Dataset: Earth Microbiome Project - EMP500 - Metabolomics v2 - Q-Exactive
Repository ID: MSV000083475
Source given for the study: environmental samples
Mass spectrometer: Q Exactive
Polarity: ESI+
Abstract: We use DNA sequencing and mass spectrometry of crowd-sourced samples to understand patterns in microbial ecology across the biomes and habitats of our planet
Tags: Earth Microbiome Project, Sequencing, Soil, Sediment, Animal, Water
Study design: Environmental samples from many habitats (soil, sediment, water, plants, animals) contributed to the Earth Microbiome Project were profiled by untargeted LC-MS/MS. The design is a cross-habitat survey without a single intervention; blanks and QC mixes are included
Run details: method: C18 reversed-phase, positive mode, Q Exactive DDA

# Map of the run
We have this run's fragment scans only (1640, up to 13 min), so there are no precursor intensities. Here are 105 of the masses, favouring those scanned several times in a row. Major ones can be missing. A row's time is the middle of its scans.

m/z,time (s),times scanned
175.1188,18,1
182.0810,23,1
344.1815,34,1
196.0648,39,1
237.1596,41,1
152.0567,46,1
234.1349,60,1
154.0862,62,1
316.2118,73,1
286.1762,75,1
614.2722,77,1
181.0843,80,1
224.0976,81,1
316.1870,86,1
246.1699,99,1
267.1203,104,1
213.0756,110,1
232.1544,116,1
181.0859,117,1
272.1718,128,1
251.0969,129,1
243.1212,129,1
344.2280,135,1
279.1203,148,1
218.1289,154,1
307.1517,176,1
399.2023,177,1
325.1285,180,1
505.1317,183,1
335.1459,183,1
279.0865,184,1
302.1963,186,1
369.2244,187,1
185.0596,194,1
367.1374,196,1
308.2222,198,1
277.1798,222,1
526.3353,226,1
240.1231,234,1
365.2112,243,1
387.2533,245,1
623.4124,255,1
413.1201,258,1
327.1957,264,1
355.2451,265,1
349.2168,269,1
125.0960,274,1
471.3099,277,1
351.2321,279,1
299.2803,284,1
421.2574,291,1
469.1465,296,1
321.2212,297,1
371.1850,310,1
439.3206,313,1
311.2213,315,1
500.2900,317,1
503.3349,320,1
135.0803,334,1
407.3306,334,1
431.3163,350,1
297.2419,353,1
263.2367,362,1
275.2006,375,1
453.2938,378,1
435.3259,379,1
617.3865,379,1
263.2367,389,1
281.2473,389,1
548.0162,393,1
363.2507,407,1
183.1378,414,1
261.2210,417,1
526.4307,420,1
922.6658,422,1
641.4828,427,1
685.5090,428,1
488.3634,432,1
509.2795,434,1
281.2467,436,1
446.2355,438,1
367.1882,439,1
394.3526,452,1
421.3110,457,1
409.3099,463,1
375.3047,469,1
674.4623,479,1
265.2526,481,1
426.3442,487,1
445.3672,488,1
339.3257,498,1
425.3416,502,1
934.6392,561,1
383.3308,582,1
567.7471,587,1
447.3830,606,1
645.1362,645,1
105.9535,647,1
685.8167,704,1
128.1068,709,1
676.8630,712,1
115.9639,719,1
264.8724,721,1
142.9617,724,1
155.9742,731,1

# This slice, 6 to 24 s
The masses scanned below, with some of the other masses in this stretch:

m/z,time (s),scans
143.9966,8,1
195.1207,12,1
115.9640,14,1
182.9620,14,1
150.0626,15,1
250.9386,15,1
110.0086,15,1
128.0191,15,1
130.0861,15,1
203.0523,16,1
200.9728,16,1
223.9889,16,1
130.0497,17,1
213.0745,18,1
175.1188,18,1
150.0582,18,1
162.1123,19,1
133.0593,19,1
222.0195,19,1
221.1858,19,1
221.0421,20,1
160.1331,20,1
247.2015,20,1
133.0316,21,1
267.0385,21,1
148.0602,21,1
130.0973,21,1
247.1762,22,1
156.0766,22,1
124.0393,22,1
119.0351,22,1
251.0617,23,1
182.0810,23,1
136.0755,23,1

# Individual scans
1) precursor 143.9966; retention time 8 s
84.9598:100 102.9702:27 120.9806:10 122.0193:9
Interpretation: Likely inorganic or metal-containing ion. Estimated probability 0.80.

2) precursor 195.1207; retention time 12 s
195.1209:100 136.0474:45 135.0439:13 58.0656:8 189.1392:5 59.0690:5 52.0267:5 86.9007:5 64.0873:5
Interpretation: Ion formula C11H16NO2+; adduct and structure open. What was isolated is the M+1 isotope of that ion.

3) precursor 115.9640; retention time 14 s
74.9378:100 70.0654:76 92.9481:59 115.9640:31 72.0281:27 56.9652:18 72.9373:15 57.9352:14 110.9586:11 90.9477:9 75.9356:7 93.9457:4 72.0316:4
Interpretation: Probably not a sample metabolite as such: nickel adduct ion, NiC2H4NO+. Estimated probability 0.77.

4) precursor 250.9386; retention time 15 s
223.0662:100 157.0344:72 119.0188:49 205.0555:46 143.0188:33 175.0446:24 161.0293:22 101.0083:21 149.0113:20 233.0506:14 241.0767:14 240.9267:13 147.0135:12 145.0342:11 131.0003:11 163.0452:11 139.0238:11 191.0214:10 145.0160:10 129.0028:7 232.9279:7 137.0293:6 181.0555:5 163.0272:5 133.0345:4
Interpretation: Likely inorganic or metal-containing ion. This scan alone may not settle the call. Estimated probability 0.78.

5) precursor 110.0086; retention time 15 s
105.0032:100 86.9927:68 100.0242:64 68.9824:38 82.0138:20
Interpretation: Probably not a sample metabolite as such: magnesium adduct ion, MgC3H4NO2+. Estimated probability 0.97.

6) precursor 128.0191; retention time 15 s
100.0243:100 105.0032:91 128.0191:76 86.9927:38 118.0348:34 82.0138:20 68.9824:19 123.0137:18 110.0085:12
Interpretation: Probably not a sample metabolite as such: magnesium adduct ion, MgC3H6NO3+. Estimated probability 0.73.

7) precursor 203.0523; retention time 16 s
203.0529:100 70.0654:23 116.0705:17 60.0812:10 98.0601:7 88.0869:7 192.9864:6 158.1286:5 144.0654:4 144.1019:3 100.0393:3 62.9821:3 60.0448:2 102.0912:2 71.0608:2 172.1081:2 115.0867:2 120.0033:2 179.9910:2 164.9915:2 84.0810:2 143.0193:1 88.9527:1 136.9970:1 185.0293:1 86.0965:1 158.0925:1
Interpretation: By mass alone: 100.0393 C4H6NO2+, 98.0601 C5H8NO+. Formula: undetermined. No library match.

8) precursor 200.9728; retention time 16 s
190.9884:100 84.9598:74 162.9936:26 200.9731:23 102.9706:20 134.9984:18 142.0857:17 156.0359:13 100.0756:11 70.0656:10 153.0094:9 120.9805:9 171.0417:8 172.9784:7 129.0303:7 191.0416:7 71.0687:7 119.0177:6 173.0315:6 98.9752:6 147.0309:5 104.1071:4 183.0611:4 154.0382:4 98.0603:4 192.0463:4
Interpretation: Probably not a sample metabolite as such: calcium adduct ion, CaC8H3NO3+. Estimated probability 0.93.

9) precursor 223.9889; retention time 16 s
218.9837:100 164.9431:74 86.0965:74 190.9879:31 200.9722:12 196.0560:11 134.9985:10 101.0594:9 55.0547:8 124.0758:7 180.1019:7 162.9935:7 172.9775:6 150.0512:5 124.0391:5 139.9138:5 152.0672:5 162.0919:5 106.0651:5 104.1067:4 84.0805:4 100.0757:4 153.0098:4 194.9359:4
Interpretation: Formula: undetermined. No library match.

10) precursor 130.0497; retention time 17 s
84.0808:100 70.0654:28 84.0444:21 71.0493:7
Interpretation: Ion formula C5H8NO3+; adduct and structure open. Some main peaks are unassigned, so the spectrum may be mixed.

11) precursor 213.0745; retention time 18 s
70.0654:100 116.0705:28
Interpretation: [M+K]+ of C6H14N4O2; best candidate, uncertain: Arginine, NC(N)=NCCCC(N)C(=O)O. Estimated probability 0.65. Class: Carboxylic acids and derivatives. This ion alone may not settle the call.
Peak formulas, by exact mass:
  116.0705: C5H10NO2+ loss of CH4KN3
  70.0654: C4H8N+

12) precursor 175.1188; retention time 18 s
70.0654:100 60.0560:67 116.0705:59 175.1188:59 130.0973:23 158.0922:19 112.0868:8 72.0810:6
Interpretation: Appears at about the same time as scan 11, and together they fit one molecule, C6H14N4O2, as [M+K]+ there and [M+H]+ here. Level 2: Arginine | C6H14N4O2 | [M+H]+ | NC(N)=NCCCC(N)C(=O)O Isomers are not excluded. (Carboxylic acids and derivatives).
Peak formulas, by exact mass:
  175.1188: precursor
  158.0922: C6H12N3O2+ loss of NH3
  130.0973: C5H12N3O+ loss of CH3NO
  116.0705: C5H10NO2+ from *CCCC(N)C(=O)O
  112.0868: C5H10N3+ loss of CH5NO2
  72.0810: C4H10N+
  70.0654: C4H8N+

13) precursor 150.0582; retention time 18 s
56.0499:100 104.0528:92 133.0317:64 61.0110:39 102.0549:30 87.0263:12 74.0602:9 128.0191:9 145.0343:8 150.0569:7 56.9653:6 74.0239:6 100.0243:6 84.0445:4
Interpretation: Methionine, C5H11NO2S, [M+H]+, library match (level 2). SMILES CSCCC(N)C(=O)O Isomers are not excluded. Compound class: Organic acids and derivatives > Carboxylic acids and derivatives.
Peak formulas, by exact mass:
  150.0569: precursor
  133.0317: C5H9O2S+ loss of NH3
  104.0528: C4H10NS+ loss of CH2O2
  102.0549: C4H8NO2+ loss of CH4S
  87.0263: C4H7S+ loss of CH5NO2
  84.0445: C4H6NO+
  74.0602: C3H8NO+ loss of C2H4OS
  74.0239: C2H4NO2+ loss of C3H8S
  61.0110: C2H5S+ loss of C3H7NO2
  56.0499: C3H6N+ loss of C2H6O2S

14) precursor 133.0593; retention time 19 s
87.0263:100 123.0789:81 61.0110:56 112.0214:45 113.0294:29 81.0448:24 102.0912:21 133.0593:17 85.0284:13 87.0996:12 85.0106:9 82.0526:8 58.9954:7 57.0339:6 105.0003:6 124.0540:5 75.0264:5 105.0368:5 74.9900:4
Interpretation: By mass alone: 85.0284 C4H5O2+, 81.0448 C4H5N2+, 57.0339 C3H5O+. Formula: undetermined. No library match.

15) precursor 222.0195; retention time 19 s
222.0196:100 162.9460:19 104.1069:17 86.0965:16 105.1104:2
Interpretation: Likely choline sulfate, C[N+](C)(C)CCOS(=O)(=O)[O-] (C5H13NO4S, [M+K]+). Estimated probability 0.73.
Structure candidates for C5H13NO4S [M+K]+, most likely first:
  choline sulfate, C[N+](C)(C)CCOS(=O)(=O)[O-] (73%)
  not listed (27%)
Peak formulas, by exact mass:
  222.0196: precursor
  162.9460: C2H4KO4S+ loss of C3H9N
  86.0965: C5H12N+

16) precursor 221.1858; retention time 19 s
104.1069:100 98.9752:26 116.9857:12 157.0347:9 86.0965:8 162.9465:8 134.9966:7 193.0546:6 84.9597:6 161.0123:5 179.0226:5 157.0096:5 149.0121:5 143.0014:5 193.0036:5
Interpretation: By mass alone: 104.1069 C5H14NO+, 86.0965 C5H12N+. Commonly read as 104.1069 (choline), though other structures fit. Formula: undetermined. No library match.

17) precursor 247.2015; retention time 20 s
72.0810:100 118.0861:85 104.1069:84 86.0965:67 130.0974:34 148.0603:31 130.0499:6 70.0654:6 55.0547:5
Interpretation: Ion formula probably C12H27N2O3+. Estimated probability 0.70.
Peak formulas, by exact mass:
  130.0499: C5H8NO3+
  118.0861: C5H12NO2+
  104.1069: C5H14NO+
  86.0965: C5H12N+
  72.0810: C4H10N+
  70.0654: C4H8N+
  55.0547: C4H7+

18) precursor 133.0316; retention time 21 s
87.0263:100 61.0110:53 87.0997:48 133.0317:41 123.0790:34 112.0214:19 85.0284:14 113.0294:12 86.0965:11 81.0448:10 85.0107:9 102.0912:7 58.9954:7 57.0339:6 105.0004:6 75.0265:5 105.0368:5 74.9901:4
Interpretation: Comes out with scan 13, and the two masses fit one molecule, C5H11NO2S, as [M+H]+ there and [M+H-NH3]+ here. Going by this scan only: Precursor loses CH2O2 to 87.0263, CH4S to 85.0284. By mass alone: 85.0284 C4H5O2+, 57.0339 C3H5O+. Formula: undetermined. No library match.

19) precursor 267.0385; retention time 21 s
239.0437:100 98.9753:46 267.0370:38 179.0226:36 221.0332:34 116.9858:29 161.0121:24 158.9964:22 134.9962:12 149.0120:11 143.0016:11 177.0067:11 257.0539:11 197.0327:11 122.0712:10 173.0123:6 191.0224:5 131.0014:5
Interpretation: Likely metal adduct ion. Estimated probability 0.69.

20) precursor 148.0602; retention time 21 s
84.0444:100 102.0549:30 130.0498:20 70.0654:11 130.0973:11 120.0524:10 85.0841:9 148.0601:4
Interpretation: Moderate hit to glutamic acid, NC(CCC(=O)O)C(=O)O; C5H9NO4 as [M+H]+. The formula is firmer than the structure. Class: Carboxylic acids and derivatives.
Peak formulas, by exact mass:
  148.0601: precursor
  130.0498: C5H8NO3+ loss of H2O
  102.0549: C4H8NO2+ loss of CH2O2
  84.0444: C4H6NO+ loss of CH2O2 + H2O

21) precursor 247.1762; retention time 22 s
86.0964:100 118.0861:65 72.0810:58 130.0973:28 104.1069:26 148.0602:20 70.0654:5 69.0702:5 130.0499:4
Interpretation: Ion formula probably C10H23N4O3+. This ion alone may not settle the call. Estimated probability 0.70.
Peak formulas, by exact mass:
  130.0973: C5H12N3O+
  130.0499: C5H8NO3+
  118.0861: C5H12NO2+
  104.1069: C5H14NO+
  86.0964: C5H12N+
  72.0810: C4H10N+
  70.0654: C4H8N+
  69.0702: C5H9+

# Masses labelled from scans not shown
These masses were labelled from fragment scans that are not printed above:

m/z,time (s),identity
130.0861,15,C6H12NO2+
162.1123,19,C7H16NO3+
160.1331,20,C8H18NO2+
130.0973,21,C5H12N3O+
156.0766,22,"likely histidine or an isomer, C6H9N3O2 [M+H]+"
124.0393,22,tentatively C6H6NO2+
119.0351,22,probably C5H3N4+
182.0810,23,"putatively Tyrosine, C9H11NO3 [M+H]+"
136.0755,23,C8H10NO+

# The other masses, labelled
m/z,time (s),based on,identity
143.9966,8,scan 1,probably an inorganic or metal-containing ion
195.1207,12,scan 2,perhaps an isotope peak of C11H16NO2+
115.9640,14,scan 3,probably a nickel adduct ion
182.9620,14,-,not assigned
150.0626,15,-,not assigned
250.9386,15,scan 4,probably an inorganic or metal-containing ion
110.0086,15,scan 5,probably a magnesium adduct ion
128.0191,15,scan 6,probably a magnesium adduct ion
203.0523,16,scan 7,not assigned
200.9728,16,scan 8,probably a calcium adduct ion
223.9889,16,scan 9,not assigned
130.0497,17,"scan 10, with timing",probably [M+H-H2O]+ of the molecule that gives 148.0602 (tentatively glutamic acid or an isomer)
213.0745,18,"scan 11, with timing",probably [M+K]+ of the molecule that gives 175.1188 (putatively Arginine)
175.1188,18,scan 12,"putatively Arginine, C6H14N4O2 [M+H]+"
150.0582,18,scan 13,"putatively Methionine, C5H11NO2S [M+H]+"
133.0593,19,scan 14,not assigned
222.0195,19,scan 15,"likely choline sulfate, C5H13NO4S [M+K]+"
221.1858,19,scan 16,not assigned
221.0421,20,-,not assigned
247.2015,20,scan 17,tentatively C12H27N2O3+
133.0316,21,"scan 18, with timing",probably [M+H-NH3]+ of the molecule that gives 150.0582 (putatively Methionine)
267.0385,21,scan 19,probably a metal adduct ion
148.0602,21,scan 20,"tentatively glutamic acid or an isomer, C5H9NO4 [M+H]+"
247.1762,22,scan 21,tentatively C10H23N4O3+
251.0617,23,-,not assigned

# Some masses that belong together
- At 18 s, 2 masses probably come from one molecule, putatively Arginine (C6H14N4O2): 175.1188 [M+H]+ and 213.0745 [M+K]+.
- At 18 s, 2 masses probably come from one molecule, putatively Methionine (C5H11NO2S): 150.0582 [M+H]+ and 133.0316 [M+H-NH3]+.
- At 21 s, 2 masses probably come from one molecule, tentatively glutamic acid or an isomer (C5H9NO4): 148.0602 [M+H]+ and 130.0497 [M+H-H2O]+.